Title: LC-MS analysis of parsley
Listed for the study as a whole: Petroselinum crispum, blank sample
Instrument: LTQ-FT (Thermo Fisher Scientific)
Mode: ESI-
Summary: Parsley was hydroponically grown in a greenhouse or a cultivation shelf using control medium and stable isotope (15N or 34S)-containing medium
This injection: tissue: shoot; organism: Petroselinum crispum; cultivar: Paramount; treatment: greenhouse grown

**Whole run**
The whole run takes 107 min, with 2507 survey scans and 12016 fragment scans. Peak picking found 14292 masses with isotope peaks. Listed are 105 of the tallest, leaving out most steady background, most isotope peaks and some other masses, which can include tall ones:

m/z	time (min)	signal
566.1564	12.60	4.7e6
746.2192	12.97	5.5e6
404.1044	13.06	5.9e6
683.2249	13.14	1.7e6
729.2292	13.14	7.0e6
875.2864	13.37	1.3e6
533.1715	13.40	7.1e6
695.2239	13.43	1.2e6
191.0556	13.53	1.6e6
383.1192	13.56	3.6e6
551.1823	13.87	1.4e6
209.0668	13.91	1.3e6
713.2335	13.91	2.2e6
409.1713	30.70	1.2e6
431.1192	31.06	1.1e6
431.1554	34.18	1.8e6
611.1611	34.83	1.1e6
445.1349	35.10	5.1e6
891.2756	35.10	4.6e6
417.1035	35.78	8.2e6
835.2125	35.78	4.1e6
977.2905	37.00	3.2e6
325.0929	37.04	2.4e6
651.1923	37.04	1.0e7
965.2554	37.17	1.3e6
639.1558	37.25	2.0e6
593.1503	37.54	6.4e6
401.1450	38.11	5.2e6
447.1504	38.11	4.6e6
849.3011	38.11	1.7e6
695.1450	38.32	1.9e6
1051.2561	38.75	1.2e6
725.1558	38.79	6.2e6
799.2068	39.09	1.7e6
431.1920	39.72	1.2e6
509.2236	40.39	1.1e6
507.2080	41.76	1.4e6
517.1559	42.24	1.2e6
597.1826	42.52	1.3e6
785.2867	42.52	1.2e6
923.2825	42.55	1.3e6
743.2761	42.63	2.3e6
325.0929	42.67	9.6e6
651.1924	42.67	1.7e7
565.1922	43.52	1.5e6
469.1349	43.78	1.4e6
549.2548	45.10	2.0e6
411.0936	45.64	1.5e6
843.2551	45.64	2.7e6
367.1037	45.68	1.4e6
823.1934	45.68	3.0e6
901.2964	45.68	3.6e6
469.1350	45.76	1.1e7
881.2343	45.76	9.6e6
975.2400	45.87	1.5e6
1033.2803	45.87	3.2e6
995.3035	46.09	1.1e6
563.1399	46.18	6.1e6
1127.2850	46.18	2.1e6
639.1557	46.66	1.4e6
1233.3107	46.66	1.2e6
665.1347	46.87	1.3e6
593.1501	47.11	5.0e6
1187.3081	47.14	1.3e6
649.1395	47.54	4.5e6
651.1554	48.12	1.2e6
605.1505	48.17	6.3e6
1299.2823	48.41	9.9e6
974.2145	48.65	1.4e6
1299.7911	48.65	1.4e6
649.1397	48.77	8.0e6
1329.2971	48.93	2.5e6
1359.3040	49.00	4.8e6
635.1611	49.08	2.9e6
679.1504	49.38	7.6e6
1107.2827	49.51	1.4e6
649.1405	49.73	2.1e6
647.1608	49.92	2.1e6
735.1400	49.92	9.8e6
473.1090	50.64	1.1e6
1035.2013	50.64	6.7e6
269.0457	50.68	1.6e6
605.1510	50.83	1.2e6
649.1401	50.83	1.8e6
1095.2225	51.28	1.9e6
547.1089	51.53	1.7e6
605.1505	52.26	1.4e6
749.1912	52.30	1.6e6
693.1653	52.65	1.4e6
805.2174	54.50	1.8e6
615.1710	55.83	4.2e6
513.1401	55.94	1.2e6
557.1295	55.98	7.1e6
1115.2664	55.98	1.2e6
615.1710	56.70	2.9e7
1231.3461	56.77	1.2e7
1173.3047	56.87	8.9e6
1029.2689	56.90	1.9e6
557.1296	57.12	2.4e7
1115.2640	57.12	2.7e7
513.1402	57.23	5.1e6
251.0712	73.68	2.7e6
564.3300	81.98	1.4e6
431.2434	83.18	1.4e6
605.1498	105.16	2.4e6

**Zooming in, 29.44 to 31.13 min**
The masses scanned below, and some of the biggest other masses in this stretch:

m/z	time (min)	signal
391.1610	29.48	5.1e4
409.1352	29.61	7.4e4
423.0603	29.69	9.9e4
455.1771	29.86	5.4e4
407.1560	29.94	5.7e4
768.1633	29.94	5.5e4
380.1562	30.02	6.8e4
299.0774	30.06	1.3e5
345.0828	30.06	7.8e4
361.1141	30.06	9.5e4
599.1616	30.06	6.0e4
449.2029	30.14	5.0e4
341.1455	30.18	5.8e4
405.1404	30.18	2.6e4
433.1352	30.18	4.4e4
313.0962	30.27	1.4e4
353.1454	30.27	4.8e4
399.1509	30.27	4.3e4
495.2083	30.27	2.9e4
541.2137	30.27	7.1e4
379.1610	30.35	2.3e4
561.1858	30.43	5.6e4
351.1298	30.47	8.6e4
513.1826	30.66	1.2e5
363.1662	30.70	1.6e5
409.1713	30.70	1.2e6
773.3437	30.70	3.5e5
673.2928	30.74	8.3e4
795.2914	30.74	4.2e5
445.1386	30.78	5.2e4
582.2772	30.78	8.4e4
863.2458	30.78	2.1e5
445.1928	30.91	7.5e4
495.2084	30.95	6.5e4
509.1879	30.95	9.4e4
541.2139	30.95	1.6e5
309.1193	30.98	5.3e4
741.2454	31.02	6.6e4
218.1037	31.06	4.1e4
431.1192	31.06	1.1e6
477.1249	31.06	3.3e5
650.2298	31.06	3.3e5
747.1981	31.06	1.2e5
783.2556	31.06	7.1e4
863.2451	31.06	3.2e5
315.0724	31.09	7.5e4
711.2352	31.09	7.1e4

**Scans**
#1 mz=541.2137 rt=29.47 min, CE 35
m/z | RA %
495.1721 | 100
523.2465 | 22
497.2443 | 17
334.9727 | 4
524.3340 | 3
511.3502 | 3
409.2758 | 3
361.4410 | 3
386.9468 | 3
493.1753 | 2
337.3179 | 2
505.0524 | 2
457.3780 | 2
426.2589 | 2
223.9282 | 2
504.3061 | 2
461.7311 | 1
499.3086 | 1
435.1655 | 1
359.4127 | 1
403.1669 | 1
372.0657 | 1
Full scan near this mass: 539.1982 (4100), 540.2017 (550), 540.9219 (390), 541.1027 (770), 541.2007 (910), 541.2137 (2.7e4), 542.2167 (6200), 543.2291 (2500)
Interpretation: Losses from the precursor: C2H6O to 495.1721. Tentative formulas, best first: C30H32F3N2O2S-, score 0.19. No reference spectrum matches.

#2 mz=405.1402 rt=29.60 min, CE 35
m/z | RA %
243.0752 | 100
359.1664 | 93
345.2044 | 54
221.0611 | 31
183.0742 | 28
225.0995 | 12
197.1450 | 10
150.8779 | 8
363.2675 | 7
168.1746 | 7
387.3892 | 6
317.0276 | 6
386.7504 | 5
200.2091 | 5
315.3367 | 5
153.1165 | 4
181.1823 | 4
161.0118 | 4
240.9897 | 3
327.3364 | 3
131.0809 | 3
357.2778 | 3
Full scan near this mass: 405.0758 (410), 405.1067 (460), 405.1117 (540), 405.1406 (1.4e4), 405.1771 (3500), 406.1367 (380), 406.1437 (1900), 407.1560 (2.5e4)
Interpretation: Tentative composition C17H25O11-. A better scan would help confirm this. Some main peaks are unassigned, so the spectrum may be mixed.

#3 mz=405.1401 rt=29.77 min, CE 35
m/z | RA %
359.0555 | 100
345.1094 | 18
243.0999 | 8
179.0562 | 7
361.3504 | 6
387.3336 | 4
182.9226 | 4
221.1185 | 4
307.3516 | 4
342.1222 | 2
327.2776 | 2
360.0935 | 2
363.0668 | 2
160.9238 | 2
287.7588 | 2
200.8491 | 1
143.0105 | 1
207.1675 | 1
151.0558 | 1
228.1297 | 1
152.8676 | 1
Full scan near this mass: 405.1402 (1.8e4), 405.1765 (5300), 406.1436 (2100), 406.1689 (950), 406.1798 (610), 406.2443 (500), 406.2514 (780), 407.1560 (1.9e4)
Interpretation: Tentative composition C17H25O11-. A better scan would help confirm this. Some main peaks are unassigned, so the spectrum may be mixed.

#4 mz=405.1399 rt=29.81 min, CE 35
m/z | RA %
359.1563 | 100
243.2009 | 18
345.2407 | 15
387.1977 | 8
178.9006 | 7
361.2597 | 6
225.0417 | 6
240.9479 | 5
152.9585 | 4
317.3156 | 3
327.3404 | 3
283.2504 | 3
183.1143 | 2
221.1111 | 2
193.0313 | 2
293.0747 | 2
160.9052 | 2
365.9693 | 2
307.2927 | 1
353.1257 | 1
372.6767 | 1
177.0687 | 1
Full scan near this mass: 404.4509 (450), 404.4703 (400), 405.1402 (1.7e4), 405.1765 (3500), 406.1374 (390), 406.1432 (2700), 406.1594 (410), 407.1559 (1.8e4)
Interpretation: Tentative composition C17H25O11-. A better scan would help confirm this. Some main peaks are unassigned, so the spectrum may be mixed.

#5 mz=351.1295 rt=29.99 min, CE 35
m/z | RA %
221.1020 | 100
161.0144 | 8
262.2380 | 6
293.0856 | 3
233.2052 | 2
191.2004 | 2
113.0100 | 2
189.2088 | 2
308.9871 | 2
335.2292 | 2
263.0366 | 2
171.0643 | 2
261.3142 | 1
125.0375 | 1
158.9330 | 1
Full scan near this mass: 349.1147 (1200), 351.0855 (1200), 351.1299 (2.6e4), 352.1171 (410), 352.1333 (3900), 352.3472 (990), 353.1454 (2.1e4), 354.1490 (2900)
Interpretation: Tentative composition C14H23O10-.

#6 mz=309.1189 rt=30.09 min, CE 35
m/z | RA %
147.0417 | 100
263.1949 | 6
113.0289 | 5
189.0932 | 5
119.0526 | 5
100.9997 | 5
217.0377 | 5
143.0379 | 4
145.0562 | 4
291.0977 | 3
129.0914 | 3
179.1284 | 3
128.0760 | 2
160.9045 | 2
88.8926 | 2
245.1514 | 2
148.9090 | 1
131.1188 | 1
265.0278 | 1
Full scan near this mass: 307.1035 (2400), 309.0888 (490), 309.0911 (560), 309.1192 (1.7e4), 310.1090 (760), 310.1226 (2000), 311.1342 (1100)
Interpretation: Tentative formulas, best first: C13H17N4O5-, score 0.08. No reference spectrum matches.

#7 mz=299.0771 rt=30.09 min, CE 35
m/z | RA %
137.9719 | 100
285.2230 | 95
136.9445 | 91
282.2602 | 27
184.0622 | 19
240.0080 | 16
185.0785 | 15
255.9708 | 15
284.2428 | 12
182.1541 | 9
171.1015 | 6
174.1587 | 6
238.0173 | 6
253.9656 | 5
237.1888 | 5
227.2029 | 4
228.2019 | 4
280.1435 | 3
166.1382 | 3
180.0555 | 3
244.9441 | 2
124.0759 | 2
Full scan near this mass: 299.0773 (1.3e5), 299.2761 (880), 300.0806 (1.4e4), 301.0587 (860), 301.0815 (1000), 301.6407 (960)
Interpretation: Tentative composition C13H15O8-. A better scan would help confirm this. Some main peaks are unassigned, so the spectrum may be mixed.

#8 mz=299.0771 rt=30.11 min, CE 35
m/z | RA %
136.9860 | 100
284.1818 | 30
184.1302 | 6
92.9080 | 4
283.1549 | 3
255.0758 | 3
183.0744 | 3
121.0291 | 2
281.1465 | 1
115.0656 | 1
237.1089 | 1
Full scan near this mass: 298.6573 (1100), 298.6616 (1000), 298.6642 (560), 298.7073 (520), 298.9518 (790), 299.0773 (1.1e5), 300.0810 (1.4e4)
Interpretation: Tentative composition C13H15O8-. A better scan would help confirm this. Some main peaks are unassigned, so the spectrum may be mixed.

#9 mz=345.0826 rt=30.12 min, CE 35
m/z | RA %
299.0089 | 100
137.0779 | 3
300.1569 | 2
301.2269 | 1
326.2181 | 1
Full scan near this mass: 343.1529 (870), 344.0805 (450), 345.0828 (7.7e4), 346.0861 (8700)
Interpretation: Appears at about the same time as scan 7, and together they fit one molecule, C13H16O8, as [M-H]- there and [M+HCOO]- here. That would make the ion C14H17O10-.

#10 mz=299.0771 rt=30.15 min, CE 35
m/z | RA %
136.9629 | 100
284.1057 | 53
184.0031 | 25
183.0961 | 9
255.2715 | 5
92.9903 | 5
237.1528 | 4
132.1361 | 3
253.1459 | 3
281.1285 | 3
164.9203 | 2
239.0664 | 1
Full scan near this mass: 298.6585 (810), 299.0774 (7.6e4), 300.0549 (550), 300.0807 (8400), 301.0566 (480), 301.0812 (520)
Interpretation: Tentative composition C13H15O8-. A better scan would help confirm this. Some main peaks are unassigned, so the spectrum may be mixed.

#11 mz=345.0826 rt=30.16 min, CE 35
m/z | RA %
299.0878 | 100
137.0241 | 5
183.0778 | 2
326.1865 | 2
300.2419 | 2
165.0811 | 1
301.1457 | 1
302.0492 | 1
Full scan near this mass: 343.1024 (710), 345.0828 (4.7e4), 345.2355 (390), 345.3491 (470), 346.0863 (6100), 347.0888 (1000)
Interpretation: Elutes with scan 7, and the two masses fit one molecule, C13H16O8, as [M-H]- there and [M+HCOO]- here. The ion is then C14H17O10-.

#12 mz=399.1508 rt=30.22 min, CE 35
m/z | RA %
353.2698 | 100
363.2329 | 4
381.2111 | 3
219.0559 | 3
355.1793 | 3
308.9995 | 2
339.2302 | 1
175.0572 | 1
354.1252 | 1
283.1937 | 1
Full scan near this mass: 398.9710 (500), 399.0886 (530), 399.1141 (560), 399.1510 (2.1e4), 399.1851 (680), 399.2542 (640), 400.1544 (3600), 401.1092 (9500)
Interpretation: Ion formula C15H27O12-; adduct and structure open. A better scan would help confirm this. Some main peaks are unassigned, so the spectrum may be mixed.

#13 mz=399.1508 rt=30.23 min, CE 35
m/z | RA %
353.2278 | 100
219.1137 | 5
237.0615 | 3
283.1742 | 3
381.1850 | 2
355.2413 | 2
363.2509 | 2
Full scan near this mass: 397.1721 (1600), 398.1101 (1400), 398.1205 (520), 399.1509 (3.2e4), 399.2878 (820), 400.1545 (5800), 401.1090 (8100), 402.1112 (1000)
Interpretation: Ion formula C15H27O12-; adduct and structure open. A better scan would help confirm this. Some main peaks are unassigned, so the spectrum may be mixed.

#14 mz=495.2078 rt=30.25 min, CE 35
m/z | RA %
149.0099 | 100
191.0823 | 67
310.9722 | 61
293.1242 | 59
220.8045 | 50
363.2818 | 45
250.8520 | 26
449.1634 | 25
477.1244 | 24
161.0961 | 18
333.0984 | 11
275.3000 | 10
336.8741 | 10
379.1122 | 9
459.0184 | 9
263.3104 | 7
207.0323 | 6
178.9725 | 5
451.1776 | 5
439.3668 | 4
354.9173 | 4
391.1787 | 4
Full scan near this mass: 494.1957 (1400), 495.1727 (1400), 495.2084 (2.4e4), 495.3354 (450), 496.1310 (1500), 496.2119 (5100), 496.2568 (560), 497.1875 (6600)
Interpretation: Tentative composition C21H35O13-. Another ion of the same compound would help confirm this. Some main peaks are unassigned, so the spectrum may be mixed.

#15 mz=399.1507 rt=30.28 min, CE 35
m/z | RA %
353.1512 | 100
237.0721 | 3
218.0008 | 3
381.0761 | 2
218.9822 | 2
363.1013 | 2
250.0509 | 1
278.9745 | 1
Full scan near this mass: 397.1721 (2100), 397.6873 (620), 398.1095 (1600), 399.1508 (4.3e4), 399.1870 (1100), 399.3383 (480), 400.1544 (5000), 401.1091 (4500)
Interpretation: Tentative composition C15H27O12-.

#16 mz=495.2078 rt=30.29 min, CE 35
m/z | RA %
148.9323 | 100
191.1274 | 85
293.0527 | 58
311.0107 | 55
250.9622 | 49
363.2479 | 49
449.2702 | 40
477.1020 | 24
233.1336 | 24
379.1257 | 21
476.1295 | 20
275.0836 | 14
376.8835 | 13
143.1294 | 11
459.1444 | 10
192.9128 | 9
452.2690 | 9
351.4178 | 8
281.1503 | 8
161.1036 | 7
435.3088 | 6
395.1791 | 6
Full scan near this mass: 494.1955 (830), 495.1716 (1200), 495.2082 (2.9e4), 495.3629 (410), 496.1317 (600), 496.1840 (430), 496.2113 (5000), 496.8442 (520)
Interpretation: Tentative composition C21H35O13-. Another ion of the same compound would help confirm this. Some main peaks are unassigned, so the spectrum may be mixed.

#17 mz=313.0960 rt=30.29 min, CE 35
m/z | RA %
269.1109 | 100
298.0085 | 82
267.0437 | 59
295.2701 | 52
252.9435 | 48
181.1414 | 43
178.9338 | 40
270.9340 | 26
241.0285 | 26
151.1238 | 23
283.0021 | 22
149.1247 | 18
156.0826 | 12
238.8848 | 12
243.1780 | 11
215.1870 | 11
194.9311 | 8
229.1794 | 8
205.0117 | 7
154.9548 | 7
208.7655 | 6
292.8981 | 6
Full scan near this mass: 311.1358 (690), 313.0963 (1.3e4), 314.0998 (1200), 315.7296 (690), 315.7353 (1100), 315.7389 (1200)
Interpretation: No confident formula. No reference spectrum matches.

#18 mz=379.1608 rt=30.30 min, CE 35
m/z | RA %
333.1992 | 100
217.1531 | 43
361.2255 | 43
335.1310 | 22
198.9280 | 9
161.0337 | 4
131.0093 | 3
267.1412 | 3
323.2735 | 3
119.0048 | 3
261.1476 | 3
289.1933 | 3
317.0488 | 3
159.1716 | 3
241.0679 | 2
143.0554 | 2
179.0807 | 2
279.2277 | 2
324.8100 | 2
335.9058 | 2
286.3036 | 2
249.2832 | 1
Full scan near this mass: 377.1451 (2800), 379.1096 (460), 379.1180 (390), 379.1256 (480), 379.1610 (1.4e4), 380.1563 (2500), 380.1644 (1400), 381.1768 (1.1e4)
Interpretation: Ion formula C16H27O10-; adduct and structure open. A better scan would help confirm this. Some main peaks are unassigned, so the spectrum may be mixed.

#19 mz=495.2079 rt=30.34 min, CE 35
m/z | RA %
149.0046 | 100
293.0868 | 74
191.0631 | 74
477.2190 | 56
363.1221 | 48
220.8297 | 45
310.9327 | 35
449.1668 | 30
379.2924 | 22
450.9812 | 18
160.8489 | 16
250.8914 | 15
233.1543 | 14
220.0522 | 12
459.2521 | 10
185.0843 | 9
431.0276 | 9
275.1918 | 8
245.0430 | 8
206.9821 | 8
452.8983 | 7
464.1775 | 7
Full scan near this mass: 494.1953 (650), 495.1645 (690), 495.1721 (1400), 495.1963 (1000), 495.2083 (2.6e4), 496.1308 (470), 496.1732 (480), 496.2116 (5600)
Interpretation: Tentative composition C21H35O13-. Another ion of the same compound would help confirm this. Some main peaks are unassigned, so the spectrum may be mixed.

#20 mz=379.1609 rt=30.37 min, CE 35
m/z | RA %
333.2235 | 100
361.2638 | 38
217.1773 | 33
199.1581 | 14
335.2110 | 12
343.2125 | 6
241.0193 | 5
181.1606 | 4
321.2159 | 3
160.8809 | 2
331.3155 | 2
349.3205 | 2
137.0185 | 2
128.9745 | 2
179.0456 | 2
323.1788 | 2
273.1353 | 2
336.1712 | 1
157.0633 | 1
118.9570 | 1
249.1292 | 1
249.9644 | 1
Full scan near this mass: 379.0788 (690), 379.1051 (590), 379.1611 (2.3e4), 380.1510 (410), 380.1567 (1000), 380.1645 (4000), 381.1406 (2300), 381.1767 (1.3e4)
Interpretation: Ion formula C16H27O10-; adduct and structure open. A better scan would help confirm this. Some main peaks are unassigned, so the spectrum may be mixed.

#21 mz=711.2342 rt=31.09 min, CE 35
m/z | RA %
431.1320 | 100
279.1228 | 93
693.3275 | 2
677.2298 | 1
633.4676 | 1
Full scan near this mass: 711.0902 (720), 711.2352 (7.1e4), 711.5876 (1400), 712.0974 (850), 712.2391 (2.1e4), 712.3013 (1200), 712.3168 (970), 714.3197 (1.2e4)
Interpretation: Tentative formulas, best first: C42H35N2O9-, score 0.23. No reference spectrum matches.

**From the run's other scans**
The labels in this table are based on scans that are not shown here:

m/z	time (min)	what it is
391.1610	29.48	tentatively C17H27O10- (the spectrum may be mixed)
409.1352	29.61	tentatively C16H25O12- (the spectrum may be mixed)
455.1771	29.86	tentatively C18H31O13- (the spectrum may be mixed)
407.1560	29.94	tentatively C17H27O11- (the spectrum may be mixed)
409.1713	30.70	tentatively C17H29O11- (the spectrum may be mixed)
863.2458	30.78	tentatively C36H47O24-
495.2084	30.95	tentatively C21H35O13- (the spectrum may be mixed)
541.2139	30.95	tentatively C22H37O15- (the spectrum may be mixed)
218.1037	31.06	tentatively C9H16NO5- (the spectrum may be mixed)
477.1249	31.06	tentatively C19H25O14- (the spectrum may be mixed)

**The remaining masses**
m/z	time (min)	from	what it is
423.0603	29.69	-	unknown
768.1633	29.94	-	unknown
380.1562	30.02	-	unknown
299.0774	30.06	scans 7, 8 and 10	tentatively C13H15O8- (the spectrum may be mixed), which with 345.0828 and 599.1616 fits [M-H]- of C13H16O8
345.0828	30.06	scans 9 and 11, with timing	probably [M+HCOO]- of the molecule that gives 299.0774 (tentatively C13H16O8)
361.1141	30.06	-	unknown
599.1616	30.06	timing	probably [2M-H]- of the molecule that gives 299.0774 (tentatively C13H16O8)
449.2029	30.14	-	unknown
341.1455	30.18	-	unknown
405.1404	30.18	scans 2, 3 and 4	tentatively C17H25O11- (the spectrum may be mixed)
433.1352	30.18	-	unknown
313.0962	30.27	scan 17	unknown
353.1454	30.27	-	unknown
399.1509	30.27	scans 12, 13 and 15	probably C15H27O12- (the spectrum may be mixed)
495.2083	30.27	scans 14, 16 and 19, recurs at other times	tentatively C21H35O13- (the spectrum may be mixed) (perhaps background, or a peak's tail)
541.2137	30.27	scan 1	unknown
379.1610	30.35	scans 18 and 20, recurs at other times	probably C16H27O10- (the spectrum may be mixed) (perhaps background, or a peak's tail)
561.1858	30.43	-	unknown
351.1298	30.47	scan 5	tentatively C14H23O10-
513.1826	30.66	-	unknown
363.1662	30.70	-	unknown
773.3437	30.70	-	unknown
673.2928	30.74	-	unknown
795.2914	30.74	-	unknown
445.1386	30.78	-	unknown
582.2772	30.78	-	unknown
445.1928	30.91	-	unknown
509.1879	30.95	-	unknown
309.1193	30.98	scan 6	unknown
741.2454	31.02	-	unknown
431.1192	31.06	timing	probably [M-H]- of the molecule that gives 477.1249 (tentatively C18H24O12)
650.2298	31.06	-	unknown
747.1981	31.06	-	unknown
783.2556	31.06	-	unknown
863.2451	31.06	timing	probably [2M-H]- of the molecule that gives 477.1249 (tentatively C18H24O12)
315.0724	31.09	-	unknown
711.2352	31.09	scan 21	unknown

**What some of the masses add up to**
- At 30.06 min, 3 masses probably come from one molecule, C13H16O8: 299.0774 [M-H]-, 345.0828 [M+HCOO]- and 599.1616 [2M-H]-.
- At 31.06 min, 3 masses probably come from one molecule, C18H24O12: 477.1249 [M+HCOO]-, 431.1192 [M-H]- and 863.2451 [2M-H]-.